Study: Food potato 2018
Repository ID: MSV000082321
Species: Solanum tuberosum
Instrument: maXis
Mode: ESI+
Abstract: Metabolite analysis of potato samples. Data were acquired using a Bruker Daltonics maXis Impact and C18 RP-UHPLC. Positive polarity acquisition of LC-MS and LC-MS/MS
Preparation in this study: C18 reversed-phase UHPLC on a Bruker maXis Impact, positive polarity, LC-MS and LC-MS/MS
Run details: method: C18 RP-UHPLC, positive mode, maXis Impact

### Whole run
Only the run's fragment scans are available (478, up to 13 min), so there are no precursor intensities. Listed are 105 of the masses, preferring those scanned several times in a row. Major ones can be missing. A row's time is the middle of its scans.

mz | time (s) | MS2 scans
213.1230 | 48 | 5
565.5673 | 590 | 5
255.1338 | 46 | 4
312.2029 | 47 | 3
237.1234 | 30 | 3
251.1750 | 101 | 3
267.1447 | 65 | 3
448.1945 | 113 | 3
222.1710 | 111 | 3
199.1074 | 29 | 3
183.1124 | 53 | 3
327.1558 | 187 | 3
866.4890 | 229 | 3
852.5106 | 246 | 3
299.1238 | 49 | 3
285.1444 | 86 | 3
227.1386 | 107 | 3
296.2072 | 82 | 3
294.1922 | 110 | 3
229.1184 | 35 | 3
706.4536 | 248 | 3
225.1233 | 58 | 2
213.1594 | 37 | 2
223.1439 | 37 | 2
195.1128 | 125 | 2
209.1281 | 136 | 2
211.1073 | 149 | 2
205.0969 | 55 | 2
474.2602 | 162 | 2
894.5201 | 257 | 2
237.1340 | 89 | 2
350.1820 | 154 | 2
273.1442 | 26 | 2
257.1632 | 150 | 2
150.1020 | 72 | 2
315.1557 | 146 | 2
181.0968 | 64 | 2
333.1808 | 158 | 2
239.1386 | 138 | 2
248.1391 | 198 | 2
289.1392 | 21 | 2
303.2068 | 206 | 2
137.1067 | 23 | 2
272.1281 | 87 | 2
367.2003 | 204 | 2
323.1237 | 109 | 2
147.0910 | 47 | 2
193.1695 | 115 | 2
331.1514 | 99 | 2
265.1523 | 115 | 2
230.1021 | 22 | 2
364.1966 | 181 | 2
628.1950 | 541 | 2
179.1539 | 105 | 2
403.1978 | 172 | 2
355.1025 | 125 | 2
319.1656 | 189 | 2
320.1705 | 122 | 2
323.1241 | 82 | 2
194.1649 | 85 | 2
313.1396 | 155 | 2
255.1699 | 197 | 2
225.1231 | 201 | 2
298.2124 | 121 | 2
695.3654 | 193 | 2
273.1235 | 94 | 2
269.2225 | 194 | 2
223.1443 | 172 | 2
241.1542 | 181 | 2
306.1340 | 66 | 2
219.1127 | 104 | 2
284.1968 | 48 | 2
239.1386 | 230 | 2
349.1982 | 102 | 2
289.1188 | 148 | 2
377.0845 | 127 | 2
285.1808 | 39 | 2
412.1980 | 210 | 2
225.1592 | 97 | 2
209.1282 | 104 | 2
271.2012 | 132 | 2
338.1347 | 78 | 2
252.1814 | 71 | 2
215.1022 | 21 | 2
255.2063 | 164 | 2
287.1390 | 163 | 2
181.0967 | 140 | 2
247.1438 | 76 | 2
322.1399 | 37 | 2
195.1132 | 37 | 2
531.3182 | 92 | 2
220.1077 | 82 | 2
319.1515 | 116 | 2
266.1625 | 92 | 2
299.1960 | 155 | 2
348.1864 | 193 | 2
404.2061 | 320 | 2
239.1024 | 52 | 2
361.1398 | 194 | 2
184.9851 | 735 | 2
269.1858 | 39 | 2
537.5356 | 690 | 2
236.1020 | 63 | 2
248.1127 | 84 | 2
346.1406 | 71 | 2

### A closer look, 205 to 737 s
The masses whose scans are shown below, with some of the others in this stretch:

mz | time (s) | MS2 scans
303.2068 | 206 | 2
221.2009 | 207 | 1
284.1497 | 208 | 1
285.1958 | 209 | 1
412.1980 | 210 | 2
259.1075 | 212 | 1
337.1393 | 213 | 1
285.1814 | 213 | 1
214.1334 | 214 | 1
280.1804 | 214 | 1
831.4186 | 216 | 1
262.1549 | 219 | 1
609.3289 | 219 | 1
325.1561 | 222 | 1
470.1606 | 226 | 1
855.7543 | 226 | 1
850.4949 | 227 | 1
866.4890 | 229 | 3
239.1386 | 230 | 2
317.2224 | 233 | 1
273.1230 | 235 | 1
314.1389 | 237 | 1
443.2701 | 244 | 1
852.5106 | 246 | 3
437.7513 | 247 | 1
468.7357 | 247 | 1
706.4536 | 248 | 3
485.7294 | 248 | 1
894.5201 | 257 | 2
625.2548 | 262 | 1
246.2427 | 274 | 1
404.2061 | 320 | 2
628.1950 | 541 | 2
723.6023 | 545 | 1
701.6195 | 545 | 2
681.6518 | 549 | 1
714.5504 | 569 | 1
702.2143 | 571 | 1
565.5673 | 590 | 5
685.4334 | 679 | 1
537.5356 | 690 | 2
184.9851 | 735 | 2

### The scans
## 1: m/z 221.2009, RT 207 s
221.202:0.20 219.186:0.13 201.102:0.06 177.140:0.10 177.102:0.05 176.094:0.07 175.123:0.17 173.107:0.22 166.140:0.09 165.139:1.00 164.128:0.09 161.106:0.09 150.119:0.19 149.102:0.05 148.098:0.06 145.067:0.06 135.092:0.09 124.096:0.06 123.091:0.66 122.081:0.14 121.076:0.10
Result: C14H25N2+; most likely C14H24N2 as [M+H]+. No structure assigned.
Assigned peaks: 121.076 C7H9N2+; 123.091 C7H11N2+ loss of C7H14; 165.139 C10H17N2+ loss of C4H8; 221.202 C14H25N2+ precursor

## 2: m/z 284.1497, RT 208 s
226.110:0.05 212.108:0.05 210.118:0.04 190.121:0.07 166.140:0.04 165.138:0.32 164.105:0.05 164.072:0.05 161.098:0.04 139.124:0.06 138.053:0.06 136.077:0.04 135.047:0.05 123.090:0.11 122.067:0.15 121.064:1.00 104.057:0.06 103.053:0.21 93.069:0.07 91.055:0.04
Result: Small ions: 139.124 C8H15N2+. Candidate ion formulas, none certain: C15H18N5O+, score 0.32. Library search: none.

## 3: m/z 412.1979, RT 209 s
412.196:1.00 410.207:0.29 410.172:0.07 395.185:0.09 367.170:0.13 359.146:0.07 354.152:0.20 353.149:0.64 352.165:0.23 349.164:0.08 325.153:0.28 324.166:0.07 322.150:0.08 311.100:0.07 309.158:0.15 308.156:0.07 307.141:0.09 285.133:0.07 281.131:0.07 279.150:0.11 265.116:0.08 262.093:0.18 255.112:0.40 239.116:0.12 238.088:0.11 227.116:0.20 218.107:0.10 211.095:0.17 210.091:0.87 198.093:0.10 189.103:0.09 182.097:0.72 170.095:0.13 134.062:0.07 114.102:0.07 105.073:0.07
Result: C21H26N5O4+; most likely C21H25N5O4 as [M+H]+. No structure assigned. Class: Carboxylic acids and derivatives. This scan alone may not settle the call.
Assigned peaks: 114.102 C5H12N3+; 170.095 C12H12N+; 182.097 C13H12N+; 189.103 C11H13N2O+; 210.091 C14H12NO+; 227.116 C14H15N2O+; 238.088 C15H12NO2+; 239.116 C15H15N2O+; 255.112 C15H15N2O2+; 262.093 C11H12N5O3+; 279.150 C18H19N2O+; 285.133 C15H17N4O2+; 309.158 C19H21N2O2+; 311.100 C17H15N2O4+; 322.150 C14H20N5O4+ loss of C7H6; 324.166 C14H22N5O4+ loss of C7H4; 325.153 C19H21N2O3+ loss of C2H5N3O; 349.164 C20H21N4O2+ loss of CH5NO2; 352.165 C20H22N3O3+ loss of CH4N2O; 353.149 C20H21N2O4+ loss of CH5N3; 359.146 C21H19N4O2+ loss of 2 H2O + NH3; 412.196 C21H26N5O4+ precursor

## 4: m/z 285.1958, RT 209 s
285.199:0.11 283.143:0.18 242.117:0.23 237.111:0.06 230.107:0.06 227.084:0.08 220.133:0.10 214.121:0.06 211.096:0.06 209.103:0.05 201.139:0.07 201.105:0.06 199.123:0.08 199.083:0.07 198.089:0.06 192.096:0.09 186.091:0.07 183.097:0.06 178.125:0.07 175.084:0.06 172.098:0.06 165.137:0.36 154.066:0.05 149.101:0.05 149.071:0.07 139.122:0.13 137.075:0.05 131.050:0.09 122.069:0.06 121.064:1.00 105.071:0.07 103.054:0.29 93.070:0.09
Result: Ion formula probably C18H25N2O+.
Assigned peaks: 93.070 C7H9+; 103.054 C8H7+; 105.071 C8H9+; 121.064 C8H9O+; 131.050 C9H7O+; 139.122 C8H15N2+; 149.071 C8H9N2O+; 154.066 C11H8N+; 165.137 C10H17N2+; 186.091 C12H12NO+ loss of C6H13N; 198.089 C13H12NO+ loss of C5H13N; 199.123 C13H15N2+ loss of C5H10O; 201.139 C13H17N2+ loss of C5H8O; 214.121 C14H16NO+ loss of C4H9N

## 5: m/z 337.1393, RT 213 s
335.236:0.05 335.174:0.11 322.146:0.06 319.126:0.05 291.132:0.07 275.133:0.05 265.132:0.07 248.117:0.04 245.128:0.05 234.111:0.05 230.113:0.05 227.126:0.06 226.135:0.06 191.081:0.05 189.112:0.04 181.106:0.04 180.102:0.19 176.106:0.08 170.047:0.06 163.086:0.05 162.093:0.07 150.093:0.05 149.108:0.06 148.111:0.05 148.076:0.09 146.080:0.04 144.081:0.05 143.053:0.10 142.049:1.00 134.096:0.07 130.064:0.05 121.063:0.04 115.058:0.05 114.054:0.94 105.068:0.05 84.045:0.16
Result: Ion formula probably C16H21N2O6+. This spectrum alone may not be enough to confirm it.
Assigned peaks: 84.045 C4H6NO+; 105.068 C8H9+; 114.054 C5H8NO2+; 130.064 C9H8N+; 134.096 C9H12N+; 142.049 C6H8NO3+; 144.081 C10H10N+; 146.080 C6H12NO3+; 148.076 C9H10NO+; 148.111 C10H14N+; 163.086 C9H11N2O+; 176.106 C11H14NO+; 180.102 C10H14NO2+; 189.112 C9H17O4+; 191.081 C10H11N2O2+; 227.126 C12H19O4+; 234.111 C13H16NO3+; 245.128 C14H17N2O2+ loss of C2H4O4; 291.132 C15H19N2O4+ loss of CH2O2; 319.126 C16H19N2O5+ loss of H2O

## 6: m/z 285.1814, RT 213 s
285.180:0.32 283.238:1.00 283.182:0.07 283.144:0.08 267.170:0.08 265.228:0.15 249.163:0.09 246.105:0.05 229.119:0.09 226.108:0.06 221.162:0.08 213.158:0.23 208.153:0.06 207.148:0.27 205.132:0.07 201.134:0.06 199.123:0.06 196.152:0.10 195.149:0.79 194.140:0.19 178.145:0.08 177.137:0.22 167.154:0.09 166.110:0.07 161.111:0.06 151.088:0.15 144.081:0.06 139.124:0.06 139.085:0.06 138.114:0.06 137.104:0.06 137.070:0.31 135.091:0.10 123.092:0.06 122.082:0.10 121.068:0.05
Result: Small ions: 167.154 C10H19N2+, 139.124 C8H15N2+, 123.092 C7H11N2+. Formula: undetermined. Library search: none.

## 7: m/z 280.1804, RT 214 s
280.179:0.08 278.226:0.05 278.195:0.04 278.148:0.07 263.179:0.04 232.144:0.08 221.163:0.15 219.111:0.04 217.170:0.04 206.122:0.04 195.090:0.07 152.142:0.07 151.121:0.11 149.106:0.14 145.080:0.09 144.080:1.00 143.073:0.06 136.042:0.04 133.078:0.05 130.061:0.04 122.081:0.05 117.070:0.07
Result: Ion formula probably C18H22N3+.
Assigned peaks: 117.070 C9H9+; 144.080 C10H10N+; 151.121 C9H15N2+; 152.142 C10H18N+; 195.090 C13H11N2+ loss of C5H11N; 280.179 C18H22N3+ precursor

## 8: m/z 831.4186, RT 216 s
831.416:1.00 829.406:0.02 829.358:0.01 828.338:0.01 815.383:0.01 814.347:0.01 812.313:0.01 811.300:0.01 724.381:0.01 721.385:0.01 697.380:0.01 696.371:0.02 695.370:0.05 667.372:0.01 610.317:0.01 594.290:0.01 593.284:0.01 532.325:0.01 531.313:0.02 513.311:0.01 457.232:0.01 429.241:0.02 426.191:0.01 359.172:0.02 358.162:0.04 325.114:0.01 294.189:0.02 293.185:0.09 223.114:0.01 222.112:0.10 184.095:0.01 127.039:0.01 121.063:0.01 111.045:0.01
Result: Ion formula probably C45H59N4O11+.
Assigned peaks: 111.045 C6H7O2+; 121.063 C8H9O+; 127.039 C6H7O3+; 222.112 C12H16NO3+; 293.185 C16H25N2O3+; 426.191 C24H28NO6+; 815.383 C44H55N4O11+ loss of CH4; 831.416 C45H59N4O11+ precursor

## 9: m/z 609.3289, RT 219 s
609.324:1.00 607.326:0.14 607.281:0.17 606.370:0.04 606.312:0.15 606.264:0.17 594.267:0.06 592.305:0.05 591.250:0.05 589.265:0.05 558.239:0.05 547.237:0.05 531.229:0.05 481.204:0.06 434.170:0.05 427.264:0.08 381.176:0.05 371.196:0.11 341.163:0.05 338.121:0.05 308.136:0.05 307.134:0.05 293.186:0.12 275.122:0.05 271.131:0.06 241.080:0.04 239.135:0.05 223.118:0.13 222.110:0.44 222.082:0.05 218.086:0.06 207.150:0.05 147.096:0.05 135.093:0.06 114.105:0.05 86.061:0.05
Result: C33H45N4O7+; most likely C33H44N4O7 as [M+H]+. No structure assigned. This scan alone may not settle the call.
Assigned peaks: 86.061 C4H8NO+; 207.150 C12H19N2O+; 239.135 C7H19N4O5+; 241.080 C10H13N2O5+; 275.122 C11H19N2O6+; 307.134 C20H19O3+; 338.121 C16H20NO7+; 434.170 C24H24N3O5+; 481.204 C25H29N4O6+; 592.305 C33H42N3O7+ loss of NH3; 609.324 C33H45N4O7+ precursor

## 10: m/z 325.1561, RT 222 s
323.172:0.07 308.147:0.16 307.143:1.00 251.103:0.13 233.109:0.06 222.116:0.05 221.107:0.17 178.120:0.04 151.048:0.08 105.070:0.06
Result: Losses from the precursor: H2O to 307.143. Candidate ion formulas, none certain: C16H22FN2O4+, score 0.70; C19H21N2O3+, score 0.21. Top candidate: [M+H]+ of C16H21FN2O4. Assuming C16H22FN2O4+: peaks explained: 307.143 C16H20FN2O3+, 251.103 C12H15N2O4+, 178.120 C11H16NO+, 151.048 C7H7N2O2+. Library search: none.

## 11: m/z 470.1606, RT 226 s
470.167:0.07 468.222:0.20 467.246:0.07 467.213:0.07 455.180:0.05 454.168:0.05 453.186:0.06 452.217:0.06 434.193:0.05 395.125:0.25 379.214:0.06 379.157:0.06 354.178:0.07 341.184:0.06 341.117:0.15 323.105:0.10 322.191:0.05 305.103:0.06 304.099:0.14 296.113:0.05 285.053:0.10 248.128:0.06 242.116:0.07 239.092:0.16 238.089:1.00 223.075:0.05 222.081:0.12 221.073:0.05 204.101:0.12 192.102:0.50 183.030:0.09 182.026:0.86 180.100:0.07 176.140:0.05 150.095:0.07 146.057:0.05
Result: C20H28N3O8S+; most likely C20H27N3O8S as [M+H]+. No structure assigned. This scan alone may not settle the call.
Assigned peaks: 150.095 C6H16NOS+; 176.140 C7H18N3O2+; 180.100 C10H14NO2+; 182.026 C8H8NO2S+; 192.102 C11H14NO2+; 204.101 C12H14NO2+; 221.073 C11H13N2OS+; 238.089 C12H16NO2S+; 248.128 C14H18NO3+; 285.053 C11H13N2O5S+; 323.105 C15H19N2O4S+; 341.117 C15H21N2O5S+; 395.125 C18H23N2O6S+ loss of C2H5NO2

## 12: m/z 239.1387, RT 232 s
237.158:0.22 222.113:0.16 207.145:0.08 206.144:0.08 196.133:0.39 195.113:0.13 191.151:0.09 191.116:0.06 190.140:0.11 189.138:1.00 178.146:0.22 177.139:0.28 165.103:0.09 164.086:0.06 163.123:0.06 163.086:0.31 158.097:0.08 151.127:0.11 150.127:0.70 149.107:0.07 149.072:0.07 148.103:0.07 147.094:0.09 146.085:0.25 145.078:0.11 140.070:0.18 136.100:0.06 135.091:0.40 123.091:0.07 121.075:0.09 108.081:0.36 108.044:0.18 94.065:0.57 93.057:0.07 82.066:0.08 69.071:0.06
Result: C12H19N2O3+; most likely C12H18N2O3 as [M+H]+. No structure assigned.
Assigned peaks: 69.071 C5H9+; 82.066 C5H8N+; 94.065 C6H8N+; 108.044 C6H6NO+; 108.081 C7H10N+; 121.075 C7H9N2+; 123.091 C7H11N2+; 140.070 C7H10NO2+ loss of C5H9NO; 150.127 C10H16N+ loss of C2H3NO3; 158.097 C11H12N+; 163.086 C9H11N2O+ loss of C3H8O2; 163.123 C10H15N2+ loss of C2H4O3; 165.103 C9H13N2O+ loss of C3H6O2; 177.139 C11H17N2+ loss of CH2O3; 191.116 C11H15N2O+ loss of CH4O2; 195.113 C10H15N2O2+ loss of C2H4O; 196.133 C11H18NO2+ loss of HNCO; 222.113 C12H16NO3+ loss of NH3

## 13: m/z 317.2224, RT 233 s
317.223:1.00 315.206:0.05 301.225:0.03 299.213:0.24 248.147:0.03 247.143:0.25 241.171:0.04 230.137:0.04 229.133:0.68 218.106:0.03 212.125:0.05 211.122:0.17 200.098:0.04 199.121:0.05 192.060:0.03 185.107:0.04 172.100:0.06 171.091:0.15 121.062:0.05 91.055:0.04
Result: Losses from the precursor: H2O to 299.213. Candidate ion formulas, none certain: C19H29N2O2+, score 0.85; C17H34O3P+, score 0.14. Top candidate: [M+H]+ of C19H28N2O2. Assuming C19H29N2O2+: fragments: 299.213 C19H27N2O+, 247.143 C14H19N2O2+, 241.171 C16H21N2+, 229.133 C14H17N2O+, 199.121 C13H15N2+, 185.107 C12H13N2+, 171.091 C11H11N2+, 91.055 C7H7+. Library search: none.

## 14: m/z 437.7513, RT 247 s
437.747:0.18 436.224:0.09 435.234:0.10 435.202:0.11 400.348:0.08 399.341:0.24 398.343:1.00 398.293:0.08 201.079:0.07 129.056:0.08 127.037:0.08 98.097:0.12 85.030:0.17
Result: Small ions: 98.097 C6H12N+, 85.030 C4H5O2+. Formula: undetermined. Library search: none.

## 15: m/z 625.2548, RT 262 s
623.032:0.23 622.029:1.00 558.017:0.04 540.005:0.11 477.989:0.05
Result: Ion formula probably C36H37N2O8+. Much of the strong signal is not assigned to this ion.

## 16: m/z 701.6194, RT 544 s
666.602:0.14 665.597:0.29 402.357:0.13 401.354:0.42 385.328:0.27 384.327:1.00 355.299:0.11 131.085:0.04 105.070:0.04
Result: Ion formula probably C44H81N2O4+.
Chance of each structure for C44H80N2O4 [M+H]+: CCCCCCC(O)CCCCCCCCCCC(=O)NCc1cccc(CNC(=O)CCCCCCCCCCC(O)CCCCCC)c1 0.28; CCCCCCC(O)CCCCCCCCCCC(=O)NCc1ccc(CNC(=O)CCCCCCCCCCC(O)CCCCCC)cc1 0.17; CCCCCCCC(O)CCCCCCCCCC(=O)NCc1cccc(CNC(=O)CCCCCCCCCC(O)CCCCCCC)c1 0.03; other 0.52
Assigned peaks: 105.070 C8H9+; 131.085 C10H11+; 355.299 C25H39O+; 384.327 C26H42NO+; 401.354 C26H45N2O+; 665.597 C44H77N2O2+ loss of 2 H2O

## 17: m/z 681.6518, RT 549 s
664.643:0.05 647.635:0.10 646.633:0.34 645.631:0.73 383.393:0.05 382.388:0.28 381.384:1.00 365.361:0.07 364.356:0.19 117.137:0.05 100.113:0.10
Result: [M+H]+ of C42H84N2O4; a weak lead is CCCCCCC(O)CCCCCCCCCCC(=O)NCCCCCCNC(=O)CCCCCCCCCCC(O)CCCCCC or something close to it.
Assigned peaks: 100.113 C6H14N+; 117.137 C6H17N2+; 364.356 C24H46NO+; 381.384 C24H49N2O+; 645.631 C42H81N2O2+ loss of 2 H2O

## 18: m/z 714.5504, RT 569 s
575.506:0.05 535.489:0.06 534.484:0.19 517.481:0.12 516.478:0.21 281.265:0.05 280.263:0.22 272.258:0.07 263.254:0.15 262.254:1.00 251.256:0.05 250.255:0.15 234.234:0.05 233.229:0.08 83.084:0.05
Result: A weak lead: HexCer 34:2;O3, C40H75NO9, [M+H]+.
Assigned peaks: 83.084 C6H11+; 262.254 C18H32N+; 272.258 C16H34NO2+; 280.263 C18H34NO+; 516.478 C34H62NO2+; 517.481 C31H65O5+; 534.484 C34H64NO3+; 575.506 C37H67O4+

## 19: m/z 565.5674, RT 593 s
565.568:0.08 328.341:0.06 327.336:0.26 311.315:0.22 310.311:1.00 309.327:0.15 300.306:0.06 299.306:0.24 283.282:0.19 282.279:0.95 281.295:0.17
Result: Likely N-[2-(hexadecanoylamino)ethyl]octadecanamide, CCCCCCCCCCCCCCCCCC(=O)NCCNC(=O)CCCCCCCCCCCCCCC or a close isomer (C36H72N2O2, [M+H]+).
Assigned peaks: 281.295 C18H37N2+; 282.279 C18H36NO+; 299.306 C18H39N2O+; 309.327 C20H41N2+; 310.311 C20H40NO+; 327.336 C20H43N2O+; 565.568 C36H73N2O2+ precursor

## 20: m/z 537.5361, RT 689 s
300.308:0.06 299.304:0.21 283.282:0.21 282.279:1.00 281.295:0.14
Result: [M+H]+ of C34H68N2O2; a weak lead is N-[2-(hexadecanoylamino)ethyl]hexadecanamide, CCCCCCCCCCCCCCCC(=O)NCCNC(=O)CCCCCCCCCCCCCCC or something close to it.
Assigned peaks: 281.295 C18H37N2+; 282.279 C18H36NO+; 299.304 C18H39N2O+

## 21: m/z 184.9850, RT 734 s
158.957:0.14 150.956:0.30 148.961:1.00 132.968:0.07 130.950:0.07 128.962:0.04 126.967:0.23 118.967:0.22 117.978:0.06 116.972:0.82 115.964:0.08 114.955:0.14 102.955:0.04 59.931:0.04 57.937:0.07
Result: Reads as inorganic or metal-containing ion.

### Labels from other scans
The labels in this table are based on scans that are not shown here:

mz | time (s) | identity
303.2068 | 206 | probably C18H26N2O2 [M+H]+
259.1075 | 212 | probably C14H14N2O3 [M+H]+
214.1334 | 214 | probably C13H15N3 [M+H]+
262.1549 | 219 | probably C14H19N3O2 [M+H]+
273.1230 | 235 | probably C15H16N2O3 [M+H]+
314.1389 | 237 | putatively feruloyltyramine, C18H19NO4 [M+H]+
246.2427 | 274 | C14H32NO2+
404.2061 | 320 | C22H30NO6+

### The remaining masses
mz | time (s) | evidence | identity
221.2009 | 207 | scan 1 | probably C14H24N2 [M+H]+
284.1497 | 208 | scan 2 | unassigned
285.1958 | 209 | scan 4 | tentatively C18H25N2O+
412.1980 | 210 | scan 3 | probably C21H25N5O4 [M+H]+
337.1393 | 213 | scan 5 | tentatively C16H21N2O6+
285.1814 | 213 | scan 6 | unassigned
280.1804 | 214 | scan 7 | tentatively C18H22N3+
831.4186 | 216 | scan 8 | tentatively C45H59N4O11+
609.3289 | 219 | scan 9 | probably C33H44N4O7 [M+H]+
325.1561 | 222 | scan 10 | unassigned
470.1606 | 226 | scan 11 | probably C20H27N3O8S [M+H]+
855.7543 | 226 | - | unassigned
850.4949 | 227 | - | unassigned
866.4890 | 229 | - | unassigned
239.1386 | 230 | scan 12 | probably C12H18N2O3 [M+H]+
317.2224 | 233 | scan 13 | unassigned
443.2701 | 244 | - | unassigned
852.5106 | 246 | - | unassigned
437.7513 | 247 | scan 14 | unassigned
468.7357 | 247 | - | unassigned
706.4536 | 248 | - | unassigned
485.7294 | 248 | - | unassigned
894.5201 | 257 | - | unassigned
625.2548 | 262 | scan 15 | tentatively C36H37N2O8+ (the spectrum may be mixed)
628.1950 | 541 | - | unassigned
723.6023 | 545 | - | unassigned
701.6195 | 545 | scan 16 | tentatively C44H81N2O4+
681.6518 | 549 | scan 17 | tentatively CCCCCCC(O)CCCCCCCCCCC(=O)NCCCCCCNC(=O)CCCCCCCCCCC(O)CCCCCC or an isomer, C42H84N2O4 [M+H]+, usually a lab contaminant
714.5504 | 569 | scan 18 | tentatively HexCer 34:2;O3, C40H75NO9 [M+H]+
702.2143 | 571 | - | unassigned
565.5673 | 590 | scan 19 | likely N-[2-(hexadecanoylamino)ethyl]octadecanamide or an isomer, C36H72N2O2 [M+H]+, usually a lab contaminant
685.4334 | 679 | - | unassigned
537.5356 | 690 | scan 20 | tentatively N-[2-(hexadecanoylamino)ethyl]hexadecanamide or an isomer, C34H68N2O2 [M+H]+, usually a lab contaminant
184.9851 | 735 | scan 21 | probably an inorganic or metal-containing ion